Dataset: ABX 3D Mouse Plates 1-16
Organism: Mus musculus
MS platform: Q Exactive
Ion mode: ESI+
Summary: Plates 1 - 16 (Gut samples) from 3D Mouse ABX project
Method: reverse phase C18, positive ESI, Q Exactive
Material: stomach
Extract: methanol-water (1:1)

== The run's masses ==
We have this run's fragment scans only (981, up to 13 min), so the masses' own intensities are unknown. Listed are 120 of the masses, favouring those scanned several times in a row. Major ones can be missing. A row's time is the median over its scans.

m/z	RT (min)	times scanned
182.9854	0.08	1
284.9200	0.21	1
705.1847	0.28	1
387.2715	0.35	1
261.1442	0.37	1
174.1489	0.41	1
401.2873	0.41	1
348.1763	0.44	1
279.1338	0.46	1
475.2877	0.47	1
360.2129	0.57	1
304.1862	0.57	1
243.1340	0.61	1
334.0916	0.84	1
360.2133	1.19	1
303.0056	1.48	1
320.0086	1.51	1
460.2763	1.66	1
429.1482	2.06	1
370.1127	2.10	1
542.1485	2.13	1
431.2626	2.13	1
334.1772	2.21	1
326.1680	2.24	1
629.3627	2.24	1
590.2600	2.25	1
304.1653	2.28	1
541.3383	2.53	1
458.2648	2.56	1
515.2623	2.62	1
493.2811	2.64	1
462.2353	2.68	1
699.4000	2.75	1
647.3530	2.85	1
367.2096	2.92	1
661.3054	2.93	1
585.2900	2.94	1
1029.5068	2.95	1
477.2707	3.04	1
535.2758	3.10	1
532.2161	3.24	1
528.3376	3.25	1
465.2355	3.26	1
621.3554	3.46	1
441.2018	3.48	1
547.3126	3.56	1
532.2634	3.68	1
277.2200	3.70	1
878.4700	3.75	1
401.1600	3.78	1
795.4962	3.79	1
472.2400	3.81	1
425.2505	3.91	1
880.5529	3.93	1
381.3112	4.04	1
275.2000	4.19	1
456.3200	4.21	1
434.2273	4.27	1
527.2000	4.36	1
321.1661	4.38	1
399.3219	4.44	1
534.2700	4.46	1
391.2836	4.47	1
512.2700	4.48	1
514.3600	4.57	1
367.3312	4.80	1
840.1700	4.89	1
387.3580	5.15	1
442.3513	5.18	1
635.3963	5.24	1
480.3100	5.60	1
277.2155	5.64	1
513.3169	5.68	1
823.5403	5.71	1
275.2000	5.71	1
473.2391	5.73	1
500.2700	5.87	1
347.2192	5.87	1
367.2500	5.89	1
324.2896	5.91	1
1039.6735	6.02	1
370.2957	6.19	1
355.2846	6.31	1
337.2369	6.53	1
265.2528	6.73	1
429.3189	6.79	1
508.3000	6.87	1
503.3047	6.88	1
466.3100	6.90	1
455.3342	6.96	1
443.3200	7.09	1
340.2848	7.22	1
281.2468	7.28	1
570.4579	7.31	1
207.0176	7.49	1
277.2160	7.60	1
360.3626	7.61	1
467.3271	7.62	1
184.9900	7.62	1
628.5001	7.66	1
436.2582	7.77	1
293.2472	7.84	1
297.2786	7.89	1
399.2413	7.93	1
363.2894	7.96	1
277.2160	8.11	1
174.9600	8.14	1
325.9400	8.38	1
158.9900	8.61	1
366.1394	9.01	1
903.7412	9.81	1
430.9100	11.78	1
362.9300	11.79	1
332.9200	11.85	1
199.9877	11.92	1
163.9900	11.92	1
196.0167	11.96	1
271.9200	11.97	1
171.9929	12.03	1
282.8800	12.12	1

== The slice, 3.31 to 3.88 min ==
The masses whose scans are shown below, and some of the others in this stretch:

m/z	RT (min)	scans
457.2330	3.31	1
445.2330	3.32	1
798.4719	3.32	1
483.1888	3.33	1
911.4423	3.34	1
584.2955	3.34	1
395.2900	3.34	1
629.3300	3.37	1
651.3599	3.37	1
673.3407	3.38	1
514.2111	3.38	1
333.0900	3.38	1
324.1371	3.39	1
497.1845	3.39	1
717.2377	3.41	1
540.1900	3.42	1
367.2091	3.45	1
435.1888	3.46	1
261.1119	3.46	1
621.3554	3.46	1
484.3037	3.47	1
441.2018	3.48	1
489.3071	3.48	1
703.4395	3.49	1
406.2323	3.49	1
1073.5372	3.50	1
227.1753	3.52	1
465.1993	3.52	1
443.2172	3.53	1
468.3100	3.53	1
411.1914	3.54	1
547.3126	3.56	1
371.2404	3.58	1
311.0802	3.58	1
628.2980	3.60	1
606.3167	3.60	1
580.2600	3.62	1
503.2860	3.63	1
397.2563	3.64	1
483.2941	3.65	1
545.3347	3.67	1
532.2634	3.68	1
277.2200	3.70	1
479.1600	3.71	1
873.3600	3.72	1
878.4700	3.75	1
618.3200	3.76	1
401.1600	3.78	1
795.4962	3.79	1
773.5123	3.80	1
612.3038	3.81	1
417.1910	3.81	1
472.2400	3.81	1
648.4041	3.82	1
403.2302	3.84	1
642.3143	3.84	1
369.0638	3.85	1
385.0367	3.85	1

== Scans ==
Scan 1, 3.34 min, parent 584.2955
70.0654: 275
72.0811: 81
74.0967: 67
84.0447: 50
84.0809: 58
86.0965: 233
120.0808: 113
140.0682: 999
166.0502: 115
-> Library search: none. No formula scored well. By mass alone: 120.0808 C8H10N+, 86.0965 C5H12N+, 84.0809 C5H10N+, 84.0447 C4H6NO+, 74.0967 C4H12N+, 72.0811 C4H10N+, 70.0654 C4H8N+. Possible markers: 86.0965 (leucine or isoleucine immonium), 70.0654 (proline immonium).

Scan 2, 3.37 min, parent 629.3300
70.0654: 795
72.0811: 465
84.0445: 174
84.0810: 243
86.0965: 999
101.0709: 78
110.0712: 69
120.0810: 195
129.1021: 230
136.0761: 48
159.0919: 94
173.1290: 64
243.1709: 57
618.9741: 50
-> Best ion formula, uncertain: C27H46N7O10+. The selected precursor is its M+1 isotope peak. Confidence 0.56.

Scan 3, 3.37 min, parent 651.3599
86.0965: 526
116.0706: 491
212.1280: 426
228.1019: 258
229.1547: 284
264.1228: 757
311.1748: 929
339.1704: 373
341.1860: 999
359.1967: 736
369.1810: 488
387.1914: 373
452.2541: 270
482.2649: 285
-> Best ion formula, uncertain: C32H51N4O10+. Confidence 0.64.
Peaks: 387.1914 C21H27N2O5+ | 369.1810 C21H25N2O4+ | 359.1967 C20H27N2O4+ | 341.1860 C20H25N2O3+ | 339.1704 C20H23N2O3+ | 311.1748 C19H23N2O2+ | 264.1228 C14H18NO4+ | 229.1547 C11H21N2O3+ | 228.1019 C14H14NO2+ | 212.1280 C11H18NO3+ | 116.0706 C5H10NO2+ | 86.0965 C5H12N+

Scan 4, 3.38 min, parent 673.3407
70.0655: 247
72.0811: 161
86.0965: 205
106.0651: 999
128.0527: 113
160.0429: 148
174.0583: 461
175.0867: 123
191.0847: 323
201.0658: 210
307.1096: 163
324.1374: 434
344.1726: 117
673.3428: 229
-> Ion C32H50N4NaO10+, likely [M+Na]+ of C32H50N4O10; structure open. A better scan would help confirm this. Confidence 0.81.
Peaks: 673.3428 C32H50N4NaO10+ (precursor) | 344.1726 C20H23N3NaO+ | 201.0658 C11H9N2O2+ | 191.0847 C15H11+ | 175.0867 C10H11N2O+ | 106.0651 C7H8N+ | 86.0965 C5H12N+ | 72.0811 C4H10N+ | 70.0655 C4H8N+

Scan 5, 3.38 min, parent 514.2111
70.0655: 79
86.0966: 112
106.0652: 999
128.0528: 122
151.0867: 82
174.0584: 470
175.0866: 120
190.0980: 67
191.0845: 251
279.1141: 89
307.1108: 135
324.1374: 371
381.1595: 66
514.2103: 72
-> Ion C25H32N5O5S+, likely [M+H]+ of C25H31N5O5S; structure open. Confidence 0.90.
Peaks: 514.2103 C25H32N5O5S+ (precursor) | 381.1595 C17H25N4O4S+ | 279.1141 C17H15N2O2+ | 191.0845 C7H15N2O2S+ | 190.0980 C10H12N3O+ | 175.0866 C10H11N2O+ | 174.0584 C7H12NO2S+ | 151.0867 C8H11N2O+ | 128.0528 C6H10NS+ | 106.0652 C7H8N+ | 86.0966 C5H12N+ | 70.0655 C4H8N+
Candidates for C25H31N5O5S [M+H]+, with the chance of each: CC1(C)SC(CNC(=O)C(NC(=O)CNC(=O)C(N)c2ccccc2)c2ccccc2)NC1C(=O)O (in silico) (0.11) | none of these (0.89)

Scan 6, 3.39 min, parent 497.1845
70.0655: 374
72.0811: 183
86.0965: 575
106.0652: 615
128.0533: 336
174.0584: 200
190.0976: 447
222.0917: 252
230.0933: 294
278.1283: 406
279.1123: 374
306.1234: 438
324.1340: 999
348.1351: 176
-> Best ion formula, uncertain: C25H29N4O5S+. This ion alone may not settle the call. Confidence 0.88.
Peaks: 348.1351 C20H18N3O3+ | 324.1340 C18H18N3O3+ | 306.1234 C18H16N3O2+ | 278.1283 C17H16N3O+ | 230.0933 C12H12N3O2+ | 190.0976 C10H12N3O+ | 174.0584 C7H12NO2S+ | 128.0533 C6H10NS+ | 106.0652 C7H8N+ | 86.0965 C5H12N+ | 72.0811 C4H10N+ | 70.0655 C4H8N+

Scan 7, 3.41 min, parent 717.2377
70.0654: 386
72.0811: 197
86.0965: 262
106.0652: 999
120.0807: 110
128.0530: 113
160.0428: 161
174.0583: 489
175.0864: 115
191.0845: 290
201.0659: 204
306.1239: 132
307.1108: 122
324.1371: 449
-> Best ion formula, uncertain: C32H41N6O9S2+. Confidence 0.89. Class: Carboxylic acids and derivatives.
Peaks: 191.0845 C7H15N2O2S+ | 175.0864 C10H11N2O+ | 174.0583 C7H12NO2S+ | 160.0428 C6H10NO2S+ | 128.0530 C6H10NS+ | 120.0807 C8H10N+ | 106.0652 C7H8N+ | 86.0965 C5H12N+ | 72.0811 C4H10N+ | 70.0654 C4H8N+

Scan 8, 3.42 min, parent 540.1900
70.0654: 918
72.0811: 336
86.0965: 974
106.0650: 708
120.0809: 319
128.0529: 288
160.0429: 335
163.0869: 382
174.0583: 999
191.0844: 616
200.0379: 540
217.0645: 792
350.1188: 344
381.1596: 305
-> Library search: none. No formula scored well. By mass alone: 120.0809 C8H10N+, 106.0650 C7H8N+, 86.0965 C5H12N+, 72.0811 C4H10N+, 70.0654 C4H8N+. Possible markers: 120.0809 (phenylalanine immonium), 86.0965 (leucine or isoleucine immonium), 70.0654 (proline immonium).

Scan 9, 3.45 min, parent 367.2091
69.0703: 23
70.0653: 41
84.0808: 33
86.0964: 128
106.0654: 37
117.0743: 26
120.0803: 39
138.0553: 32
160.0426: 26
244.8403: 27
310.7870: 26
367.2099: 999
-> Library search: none. No formula scored well. By mass alone: 138.0553 C7H8NO2+, 120.0803 C8H10N+, 106.0654 C7H8N+, 86.0964 C5H12N+, 84.0808 C5H10N+, 70.0653 C4H8N+, 69.0703 C5H9+. Possible markers: 120.0803 (phenylalanine immonium), 86.0964 (leucine or isoleucine immonium), 84.0808 (lysine or pipecolate immonium).

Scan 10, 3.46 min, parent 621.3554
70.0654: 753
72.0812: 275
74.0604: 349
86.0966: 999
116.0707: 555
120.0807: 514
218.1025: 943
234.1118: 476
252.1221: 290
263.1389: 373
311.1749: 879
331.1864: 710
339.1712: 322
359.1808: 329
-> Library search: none. No formula scored well. By mass alone: 120.0807 C8H10N+, 116.0707 C5H10NO2+, 86.0966 C5H12N+, 74.0604 C3H8NO+, 72.0812 C4H10N+, 70.0654 C4H8N+. Possible markers: 120.0807 (phenylalanine immonium), 86.0966 (leucine or isoleucine immonium), 70.0654 (proline immonium).

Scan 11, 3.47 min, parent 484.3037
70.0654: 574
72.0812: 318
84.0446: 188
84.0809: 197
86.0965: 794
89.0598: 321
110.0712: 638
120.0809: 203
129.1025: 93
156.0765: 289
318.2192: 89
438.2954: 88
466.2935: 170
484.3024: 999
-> Best ion formula, uncertain: C24H42N3O7+. A better scan would help confirm this. Confidence 0.52.
Peaks: 484.3024 C24H42N3O7+ (precursor) | 466.2935 C24H40N3O6+ (loss of H2O) | 438.2954 C23H40N3O5+ (loss of CH2O2) | 156.0765 C6H10N3O2+ | 129.1025 C6H13N2O+ | 120.0809 C8H10N+ | 110.0712 C5H8N3+ | 86.0965 C5H12N+ | 84.0809 C5H10N+ | 84.0446 C4H6NO+ | 72.0812 C4H10N+ | 70.0654 C4H8N+

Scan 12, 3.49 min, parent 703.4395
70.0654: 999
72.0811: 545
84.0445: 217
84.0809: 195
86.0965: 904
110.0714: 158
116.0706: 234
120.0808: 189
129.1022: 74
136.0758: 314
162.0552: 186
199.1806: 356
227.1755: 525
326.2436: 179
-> Ion C36H59N6O8+, likely [M+H]+ of C36H58N6O8; structure open. Confidence 0.89.
Peaks: 326.2436 C17H32N3O3+ | 227.1755 C12H23N2O2+ | 199.1806 C11H23N2O+ | 162.0552 C9H8NO2+ | 136.0758 C8H10NO+ | 129.1022 C6H13N2O+ | 120.0808 C8H10N+ | 116.0706 C5H10NO2+ | 110.0714 C5H8N3+ | 86.0965 C5H12N+ | 84.0809 C5H10N+ | 84.0445 C4H6NO+ | 72.0811 C4H10N+ | 70.0654 C4H8N+
Candidates for C36H58N6O8 [M+H]+, with the chance of each: CC(C)CC(N)C(=O)NC(CC(C)C)C(=O)NC(C(=O)NC(C(=O)NC(Cc1ccc(O)cc1)C(=O)N1CCCC1C(=O)O)C(C)C)C(C)C (in silico) (0.14) | none of these (0.86)

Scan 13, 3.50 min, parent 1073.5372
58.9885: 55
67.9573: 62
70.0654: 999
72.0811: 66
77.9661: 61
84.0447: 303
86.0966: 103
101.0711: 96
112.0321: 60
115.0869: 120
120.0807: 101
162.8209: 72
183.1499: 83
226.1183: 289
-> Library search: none. No formula scored well. By mass alone: 120.0807 C8H10N+, 115.0869 C5H11N2O+, 101.0711 C4H9N2O+, 86.0966 C5H12N+, 84.0447 C4H6NO+, 72.0811 C4H10N+, 70.0654 C4H8N+. Possible markers: 84.0447 (glutamate or glutamine fragment), 70.0654 (proline immonium).

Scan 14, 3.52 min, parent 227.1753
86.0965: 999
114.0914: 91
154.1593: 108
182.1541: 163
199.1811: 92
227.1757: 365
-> Tentatively Cyclo(L-leucyl-leucyl), CC(C)CC1NC(=O)C(CC(C)C)NC1=O or a related isomer (C12H22N2O2, [M+H]+). Confidence 0.50.
Peaks: 227.1757 C12H23N2O2+ (precursor) | 199.1811 C11H23N2O+ (loss of CO) | 182.1541 C11H20NO+ (loss of CH3NO) | 154.1593 C10H20N+ (loss of C2H3NO2) | 114.0914 C6H12NO+ | 86.0965 C5H12N+

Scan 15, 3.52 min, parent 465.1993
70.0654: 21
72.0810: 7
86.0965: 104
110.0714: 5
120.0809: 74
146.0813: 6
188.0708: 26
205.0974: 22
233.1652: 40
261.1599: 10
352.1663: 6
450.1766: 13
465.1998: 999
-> Ion C24H30N2NaO6+, likely [M+Na]+ of C24H30N2O6; structure open. This ion alone may not settle the call. Confidence 0.86.
Peaks: 465.1998 C24H30N2NaO6+ (precursor) | 450.1766 C23H27N2NaO6+• | 261.1599 C15H21N2O2+ | 233.1652 C14H21N2O+ | 205.0974 C11H13N2O2+ | 188.0708 C11H10NO2+ | 146.0813 C6H12NO3+ | 120.0809 C8H10N+ | 86.0965 C5H12N+ | 72.0810 C4H10N+ | 70.0654 C4H8N+

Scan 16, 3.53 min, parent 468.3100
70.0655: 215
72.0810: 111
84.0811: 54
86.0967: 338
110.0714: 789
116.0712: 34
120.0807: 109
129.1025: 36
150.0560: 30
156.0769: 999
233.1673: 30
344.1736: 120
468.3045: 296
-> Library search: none. No formula scored well. By mass alone: 156.0769 C6H10N3O2+, 120.0807 C8H10N+, 110.0714 C5H8N3+, 86.0967 C5H12N+, 84.0811 C5H10N+, 72.0810 C4H10N+, 70.0655 C4H8N+. Possible markers: 110.0714 (histidine immonium), 86.0967 (leucine or isoleucine immonium), 70.0655 (proline immonium).

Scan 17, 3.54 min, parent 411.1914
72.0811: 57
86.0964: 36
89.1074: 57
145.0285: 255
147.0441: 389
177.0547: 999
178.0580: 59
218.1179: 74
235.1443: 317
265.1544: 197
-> Likely COc1cc(C=CC(=O)NCCCCNC(=O)C=Cc2ccc(O)cc2)ccc1O (C23H26N2O5, [M+H]+). Confidence 0.71.
Peaks: 265.1544 C14H21N2O3+ | 235.1443 C13H19N2O2+ from *NCCCCNC(=O)C=Cc1ccc(O)cc1 | 218.1179 C13H16NO2+ from *CCCCNC(=O)C=Cc1ccc(O)cc1 | 177.0547 C10H9O3+ feruloyl acylium | 147.0441 C9H7O2+ coumaroyl acylium | 145.0285 C9H5O2+ | 89.1074 C4H13N2+ | 72.0811 C4H10N+
Candidates for C23H26N2O5 [M+H]+, with the chance of each: COc1cc(C=CC(=O)NCCCCNC(=O)C=Cc2ccc(O)cc2)ccc1O (0.71) | Coumaroyl feruloylputrescine, COc1cc(C=CC(=O)N(CCCCN)C(=O)C=Cc2ccc(O)cc2)ccc1O (0.04) | none of these (0.25)

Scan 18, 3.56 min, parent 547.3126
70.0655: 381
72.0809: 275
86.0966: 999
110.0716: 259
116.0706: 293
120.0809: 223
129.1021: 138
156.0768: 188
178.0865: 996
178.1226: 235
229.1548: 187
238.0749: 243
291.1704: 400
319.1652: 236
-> Ion C28H43N4O7+, likely [M+H]+ of C28H42N4O7; structure open. A better scan would help confirm this. Confidence 0.88.
Peaks: 319.1652 C17H23N2O4+ | 291.1704 C16H23N2O3+ | 238.0749 C14H10N2O2+• | 229.1548 C11H21N2O3+ | 178.1226 C11H16NO+ | 178.0865 C10H12NO2+ | 156.0768 C6H10N3O2+ | 129.1021 C6H13N2O+ | 120.0809 C8H10N+ | 116.0706 C5H10NO2+ | 110.0716 C5H8N3+ | 86.0966 C5H12N+ | 72.0809 C4H10N+ | 70.0655 C4H8N+

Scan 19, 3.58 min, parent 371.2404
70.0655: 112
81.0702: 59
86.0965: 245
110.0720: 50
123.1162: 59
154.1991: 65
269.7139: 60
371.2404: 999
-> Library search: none. No formula scored well. By mass alone: 123.1162 C9H15+, 86.0965 C5H12N+, 81.0702 C6H9+, 70.0655 C4H8N+. Possible markers: 86.0965 (leucine or isoleucine immonium), 70.0655 (proline immonium).

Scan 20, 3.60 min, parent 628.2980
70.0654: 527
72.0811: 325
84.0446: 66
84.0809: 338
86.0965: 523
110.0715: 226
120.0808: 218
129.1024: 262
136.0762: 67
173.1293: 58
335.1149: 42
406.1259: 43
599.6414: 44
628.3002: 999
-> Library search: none. No formula scored well. By mass alone: 136.0762 C8H10NO+, 129.1024 C6H13N2O+, 120.0808 C8H10N+, 110.0715 C5H8N3+, 86.0965 C5H12N+, 84.0809 C5H10N+, 84.0446 C4H6NO+, 72.0811 C4H10N+, 70.0654 C4H8N+. Possible markers: 120.0808 (phenylalanine immonium), 110.0715 (histidine immonium), 86.0965 (leucine or isoleucine immonium).

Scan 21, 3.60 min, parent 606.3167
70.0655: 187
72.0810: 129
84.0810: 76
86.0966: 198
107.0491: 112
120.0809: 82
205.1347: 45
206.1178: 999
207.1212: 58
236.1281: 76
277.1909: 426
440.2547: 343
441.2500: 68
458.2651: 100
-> Best ion formula, uncertain: C29H44N5O9+. A better scan would help confirm this. Confidence 0.71.
Peaks: 458.2651 C25H36N3O5+ | 440.2547 C25H34N3O4+ | 277.1909 C16H25N2O2+ | 236.1281 C13H18NO3+ | 206.1178 C12H16NO2+ | 205.1347 C12H17N2O+ | 120.0809 C8H10N+ | 107.0491 C7H7O+ | 86.0966 C5H12N+ | 84.0810 C5H10N+ | 72.0810 C4H10N+ | 70.0655 C4H8N+

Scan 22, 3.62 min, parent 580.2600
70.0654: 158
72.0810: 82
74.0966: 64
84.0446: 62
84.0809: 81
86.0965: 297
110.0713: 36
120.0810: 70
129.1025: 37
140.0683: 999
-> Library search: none. No formula scored well. By mass alone: 120.0810 C8H10N+, 86.0965 C5H12N+, 84.0809 C5H10N+, 84.0446 C4H6NO+, 74.0966 C4H12N+, 72.0810 C4H10N+, 70.0654 C4H8N+. Possible markers: 86.0965 (leucine or isoleucine immonium), 70.0654 (proline immonium).

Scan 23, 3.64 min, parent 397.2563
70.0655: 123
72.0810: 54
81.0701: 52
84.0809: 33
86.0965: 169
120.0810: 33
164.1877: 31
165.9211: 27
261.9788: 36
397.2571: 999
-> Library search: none. No formula scored well. By mass alone: 120.0810 C8H10N+, 86.0965 C5H12N+, 84.0809 C5H10N+, 81.0701 C6H9+, 72.0810 C4H10N+, 70.0655 C4H8N+. Possible markers: 120.0810 (phenylalanine immonium), 86.0965 (leucine or isoleucine immonium), 84.0809 (lysine or pipecolate immonium).

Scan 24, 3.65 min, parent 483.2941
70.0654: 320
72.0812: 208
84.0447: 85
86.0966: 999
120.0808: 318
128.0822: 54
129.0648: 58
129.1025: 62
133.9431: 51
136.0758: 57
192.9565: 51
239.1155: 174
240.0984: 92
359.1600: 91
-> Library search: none. No formula scored well. By mass alone: 136.0758 C8H10NO+, 129.1025 C6H13N2O+, 120.0808 C8H10N+, 86.0966 C5H12N+, 84.0447 C4H6NO+, 72.0812 C4H10N+, 70.0654 C4H8N+. Possible markers: 120.0808 (phenylalanine immonium), 86.0966 (leucine or isoleucine immonium), 70.0654 (proline immonium).

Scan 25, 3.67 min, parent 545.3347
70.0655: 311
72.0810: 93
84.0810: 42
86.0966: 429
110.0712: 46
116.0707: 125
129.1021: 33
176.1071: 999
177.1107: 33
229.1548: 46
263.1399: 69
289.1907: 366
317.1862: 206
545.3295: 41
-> Best ion formula, uncertain: C29H45N4O6+. A better scan would help confirm this. Confidence 0.77.
Peaks: 545.3295 C29H45N4O6+ (precursor) | 317.1862 C18H25N2O3+ | 289.1907 C17H25N2O2+ | 263.1399 C14H19N2O3+ | 229.1548 C11H21N2O3+ | 176.1071 C11H14NO+ | 116.0707 C5H10NO2+ | 110.0712 C5H8N3+ | 86.0966 C5H12N+ | 84.0810 C5H10N+ | 72.0810 C4H10N+ | 70.0655 C4H8N+

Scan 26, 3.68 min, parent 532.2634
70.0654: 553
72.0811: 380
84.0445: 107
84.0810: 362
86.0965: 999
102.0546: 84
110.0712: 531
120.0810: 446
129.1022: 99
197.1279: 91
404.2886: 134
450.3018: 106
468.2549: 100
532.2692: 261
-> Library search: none. Candidate ion formulas, none certain: C25H39N3NaO8+, score 0.13. By mass alone: 120.0810 C8H10N+, 110.0712 C5H8N3+, 102.0546 C4H8NO2+, 86.0965 C5H12N+, 84.0810 C5H10N+, 84.0445 C4H6NO+, 72.0811 C4H10N+, 70.0654 C4H8N+. Possible markers: 120.0810 (phenylalanine immonium), 110.0712 (histidine immonium), 86.0965 (leucine or isoleucine immonium).

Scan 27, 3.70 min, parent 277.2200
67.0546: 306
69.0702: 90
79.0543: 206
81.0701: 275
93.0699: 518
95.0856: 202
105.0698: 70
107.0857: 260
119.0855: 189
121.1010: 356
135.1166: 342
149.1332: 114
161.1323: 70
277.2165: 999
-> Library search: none. Candidate ion formulas, none certain: C15H33O2S+, score 0.15. By mass alone: 69.0702 C5H9+, 67.0546 C5H7+.

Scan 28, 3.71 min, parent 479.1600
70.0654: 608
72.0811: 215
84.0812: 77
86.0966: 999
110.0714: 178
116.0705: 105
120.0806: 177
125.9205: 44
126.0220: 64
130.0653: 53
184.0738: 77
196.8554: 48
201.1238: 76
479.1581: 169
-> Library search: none. Candidate ion formulas, none certain: C29H23N2O5+, score 0.50; C21H27N4O7S+, score 0.12. By mass alone: 130.0653 C9H8N+, 120.0806 C8H10N+, 116.0705 C5H10NO2+, 110.0714 C5H8N3+, 86.0966 C5H12N+, 84.0812 C5H10N+, 72.0811 C4H10N+, 70.0654 C4H8N+. Possible markers: 120.0806 (phenylalanine immonium), 110.0714 (histidine immonium), 70.0654 (proline immonium).

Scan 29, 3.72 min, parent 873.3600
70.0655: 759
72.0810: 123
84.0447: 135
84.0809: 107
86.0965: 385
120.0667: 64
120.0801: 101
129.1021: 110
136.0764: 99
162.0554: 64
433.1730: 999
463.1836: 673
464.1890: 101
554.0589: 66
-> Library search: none. No formula scored well. By mass alone: 136.0764 C8H10NO+, 120.0801 C8H10N+, 86.0965 C5H12N+, 84.0809 C5H10N+, 84.0447 C4H6NO+, 72.0810 C4H10N+, 70.0655 C4H8N+. Possible markers: 86.0965 (leucine or isoleucine immonium), 70.0655 (proline immonium).

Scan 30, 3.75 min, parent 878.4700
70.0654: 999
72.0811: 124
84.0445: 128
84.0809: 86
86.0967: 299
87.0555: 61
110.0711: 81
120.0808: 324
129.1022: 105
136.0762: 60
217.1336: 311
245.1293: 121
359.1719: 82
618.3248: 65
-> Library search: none. No formula scored well. By mass alone: 136.0762 C8H10NO+, 129.1022 C6H13N2O+, 120.0808 C8H10N+, 110.0711 C5H8N3+, 87.0555 C3H7N2O+, 86.0967 C5H12N+, 84.0809 C5H10N+, 84.0445 C4H6NO+, 72.0811 C4H10N+, 70.0654 C4H8N+. Possible markers: 120.0808 (phenylalanine immonium), 86.0967 (leucine or isoleucine immonium), 70.0654 (proline immonium).

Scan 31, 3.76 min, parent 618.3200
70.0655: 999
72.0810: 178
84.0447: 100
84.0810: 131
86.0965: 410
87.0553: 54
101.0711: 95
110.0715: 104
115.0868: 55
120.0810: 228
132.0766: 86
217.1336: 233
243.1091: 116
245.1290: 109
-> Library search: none. No formula scored well. By mass alone: 120.0810 C8H10N+, 115.0868 C5H11N2O+, 110.0715 C5H8N3+, 101.0711 C4H9N2O+, 87.0553 C3H7N2O+, 86.0965 C5H12N+, 84.0810 C5H10N+, 84.0447 C4H6NO+, 72.0810 C4H10N+, 70.0655 C4H8N+. Possible markers: 120.0810 (phenylalanine immonium), 86.0965 (leucine or isoleucine immonium), 70.0655 (proline immonium).

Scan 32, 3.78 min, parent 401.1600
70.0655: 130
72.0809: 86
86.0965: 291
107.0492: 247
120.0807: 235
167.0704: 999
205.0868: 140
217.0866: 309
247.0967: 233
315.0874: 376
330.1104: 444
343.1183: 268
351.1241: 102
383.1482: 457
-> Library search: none. No formula scored well. By mass alone: 120.0807 C8H10N+, 107.0492 C7H7O+, 86.0965 C5H12N+, 72.0809 C4H10N+, 70.0655 C4H8N+. Possible markers: 120.0807 (phenylalanine immonium), 86.0965 (leucine or isoleucine immonium).

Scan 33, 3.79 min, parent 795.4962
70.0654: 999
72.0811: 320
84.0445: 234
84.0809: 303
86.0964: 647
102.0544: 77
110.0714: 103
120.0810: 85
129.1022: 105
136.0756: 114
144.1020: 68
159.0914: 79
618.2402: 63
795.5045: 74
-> Best ion formula, uncertain: C38H67N8O10+. This ion alone may not settle the call. Confidence 0.51.
Peaks: 795.5045 C38H67N8O10+ (precursor) | 159.0914 C10H11N2+ | 144.1020 C7H14NO2+ | 136.0756 C8H10NO+ | 129.1022 C6H13N2O+ | 120.0810 C8H10N+ | 110.0714 C5H8N3+ | 102.0544 C4H8NO2+ | 86.0964 C5H12N+ | 84.0809 C5H10N+ | 84.0445 C4H6NO+ | 72.0811 C4H10N+ | 70.0654 C4H8N+

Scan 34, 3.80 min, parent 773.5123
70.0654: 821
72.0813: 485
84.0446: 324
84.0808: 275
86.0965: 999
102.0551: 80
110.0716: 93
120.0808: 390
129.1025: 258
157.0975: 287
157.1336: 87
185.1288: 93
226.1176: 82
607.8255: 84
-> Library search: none. No formula scored well. By mass alone: 157.1336 C8H17N2O+, 157.0975 C7H13N2O2+, 129.1025 C6H13N2O+, 120.0808 C8H10N+, 102.0551 C4H8NO2+, 86.0965 C5H12N+, 84.0808 C5H10N+, 84.0446 C4H6NO+, 72.0813 C4H10N+, 70.0654 C4H8N+. Possible markers: 120.0808 (phenylalanine immonium), 86.0965 (leucine or isoleucine immonium), 84.0808 (lysine or pipecolate immonium).

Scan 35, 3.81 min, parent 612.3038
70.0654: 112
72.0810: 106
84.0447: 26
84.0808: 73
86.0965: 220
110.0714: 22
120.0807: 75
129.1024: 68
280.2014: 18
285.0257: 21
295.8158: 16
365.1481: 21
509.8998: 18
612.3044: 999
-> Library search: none. No formula scored well. By mass alone: 129.1024 C6H13N2O+, 120.0807 C8H10N+, 110.0714 C5H8N3+, 86.0965 C5H12N+, 84.0808 C5H10N+, 84.0447 C4H6NO+, 72.0810 C4H10N+, 70.0654 C4H8N+. Possible markers: 120.0807 (phenylalanine immonium), 86.0965 (leucine or isoleucine immonium), 84.0808 (lysine or pipecolate immonium).

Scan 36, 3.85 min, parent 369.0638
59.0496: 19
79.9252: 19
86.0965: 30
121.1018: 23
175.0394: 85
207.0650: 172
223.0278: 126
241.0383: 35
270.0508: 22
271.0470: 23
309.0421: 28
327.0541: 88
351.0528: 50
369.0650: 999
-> Likely metal adduct ion. Confidence 0.53.

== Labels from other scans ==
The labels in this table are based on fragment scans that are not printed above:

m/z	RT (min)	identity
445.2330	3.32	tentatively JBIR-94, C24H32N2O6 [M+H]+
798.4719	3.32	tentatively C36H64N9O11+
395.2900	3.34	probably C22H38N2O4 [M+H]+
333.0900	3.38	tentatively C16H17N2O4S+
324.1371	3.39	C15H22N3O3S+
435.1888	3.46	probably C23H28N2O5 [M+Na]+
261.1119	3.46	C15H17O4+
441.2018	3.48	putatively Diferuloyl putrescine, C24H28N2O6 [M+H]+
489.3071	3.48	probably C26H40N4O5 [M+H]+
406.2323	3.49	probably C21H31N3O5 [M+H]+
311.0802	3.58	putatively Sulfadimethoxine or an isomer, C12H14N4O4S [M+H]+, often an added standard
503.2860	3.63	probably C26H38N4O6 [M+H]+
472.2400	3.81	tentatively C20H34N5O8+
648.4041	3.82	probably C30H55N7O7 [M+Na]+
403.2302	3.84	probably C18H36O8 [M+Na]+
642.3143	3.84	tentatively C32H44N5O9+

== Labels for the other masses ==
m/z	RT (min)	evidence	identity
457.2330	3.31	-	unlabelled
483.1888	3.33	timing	probably [M+K]+ of the molecule that gives 445.2330 (tentatively JBIR-94)
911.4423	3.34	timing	probably [2M+Na]+ of the molecule that gives 445.2330 (tentatively JBIR-94)
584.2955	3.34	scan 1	unlabelled
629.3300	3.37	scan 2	perhaps an isotope peak of C27H46N7O10+
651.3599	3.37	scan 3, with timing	probably [M+H]+ of the molecule that gives 673.3407 (C32H50N4O10)
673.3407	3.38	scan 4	probably C32H50N4O10 [M+Na]+
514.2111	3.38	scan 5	probably C25H31N5O5S [M+H]+
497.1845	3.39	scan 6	tentatively C25H29N4O5S+
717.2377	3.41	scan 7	tentatively C32H41N6O9S2+
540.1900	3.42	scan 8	unlabelled
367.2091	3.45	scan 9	unlabelled
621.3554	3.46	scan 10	unlabelled
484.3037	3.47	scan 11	tentatively C24H42N3O7+
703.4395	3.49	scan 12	probably C36H58N6O8 [M+H]+
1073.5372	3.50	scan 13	unlabelled
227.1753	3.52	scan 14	tentatively Cyclo(L-leucyl-leucyl) or an isomer, C12H22N2O2 [M+H]+
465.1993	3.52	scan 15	probably C24H30N2O6 [M+Na]+
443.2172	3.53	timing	probably [M+H]+ of the molecule that gives 465.1993 (C24H30N2O6)
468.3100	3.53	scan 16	unlabelled
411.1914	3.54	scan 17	likely COc1cc(C=CC(=O)NCCCCNC(=O)C=Cc2ccc(O)cc2)ccc1O, C23H26N2O5 [M+H]+
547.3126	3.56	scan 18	probably C28H42N4O7 [M+H]+
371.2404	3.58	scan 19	unlabelled
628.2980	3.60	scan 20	unlabelled
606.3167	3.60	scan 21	tentatively C29H44N5O9+
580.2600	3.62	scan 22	unlabelled
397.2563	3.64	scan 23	unlabelled
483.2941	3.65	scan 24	unlabelled
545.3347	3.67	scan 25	tentatively C29H45N4O6+
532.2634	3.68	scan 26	unlabelled
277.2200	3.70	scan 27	unlabelled
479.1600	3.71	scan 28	unlabelled
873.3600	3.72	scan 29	unlabelled
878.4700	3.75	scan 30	unlabelled
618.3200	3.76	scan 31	unlabelled
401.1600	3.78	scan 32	unlabelled
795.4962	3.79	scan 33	tentatively C38H67N8O10+
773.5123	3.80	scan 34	unlabelled
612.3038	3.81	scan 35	unlabelled
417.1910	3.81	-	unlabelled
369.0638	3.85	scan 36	probably a metal adduct ion
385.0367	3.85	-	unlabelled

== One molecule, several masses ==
- At 3.32 min, 3 masses probably come from one molecule, tentatively JBIR-94 (C24H32N2O6): 445.2330 [M+H]+, 483.1888 [M+K]+ and 911.4423 [2M+Na]+.
- At 3.38 min, 2 masses probably come from one molecule, C32H50N4O10: 673.3407 [M+Na]+ and 651.3599 [M+H]+.
- At 3.52 min, 2 masses probably come from one molecule, C24H30N2O6: 465.1993 [M+Na]+ and 443.2172 [M+H]+.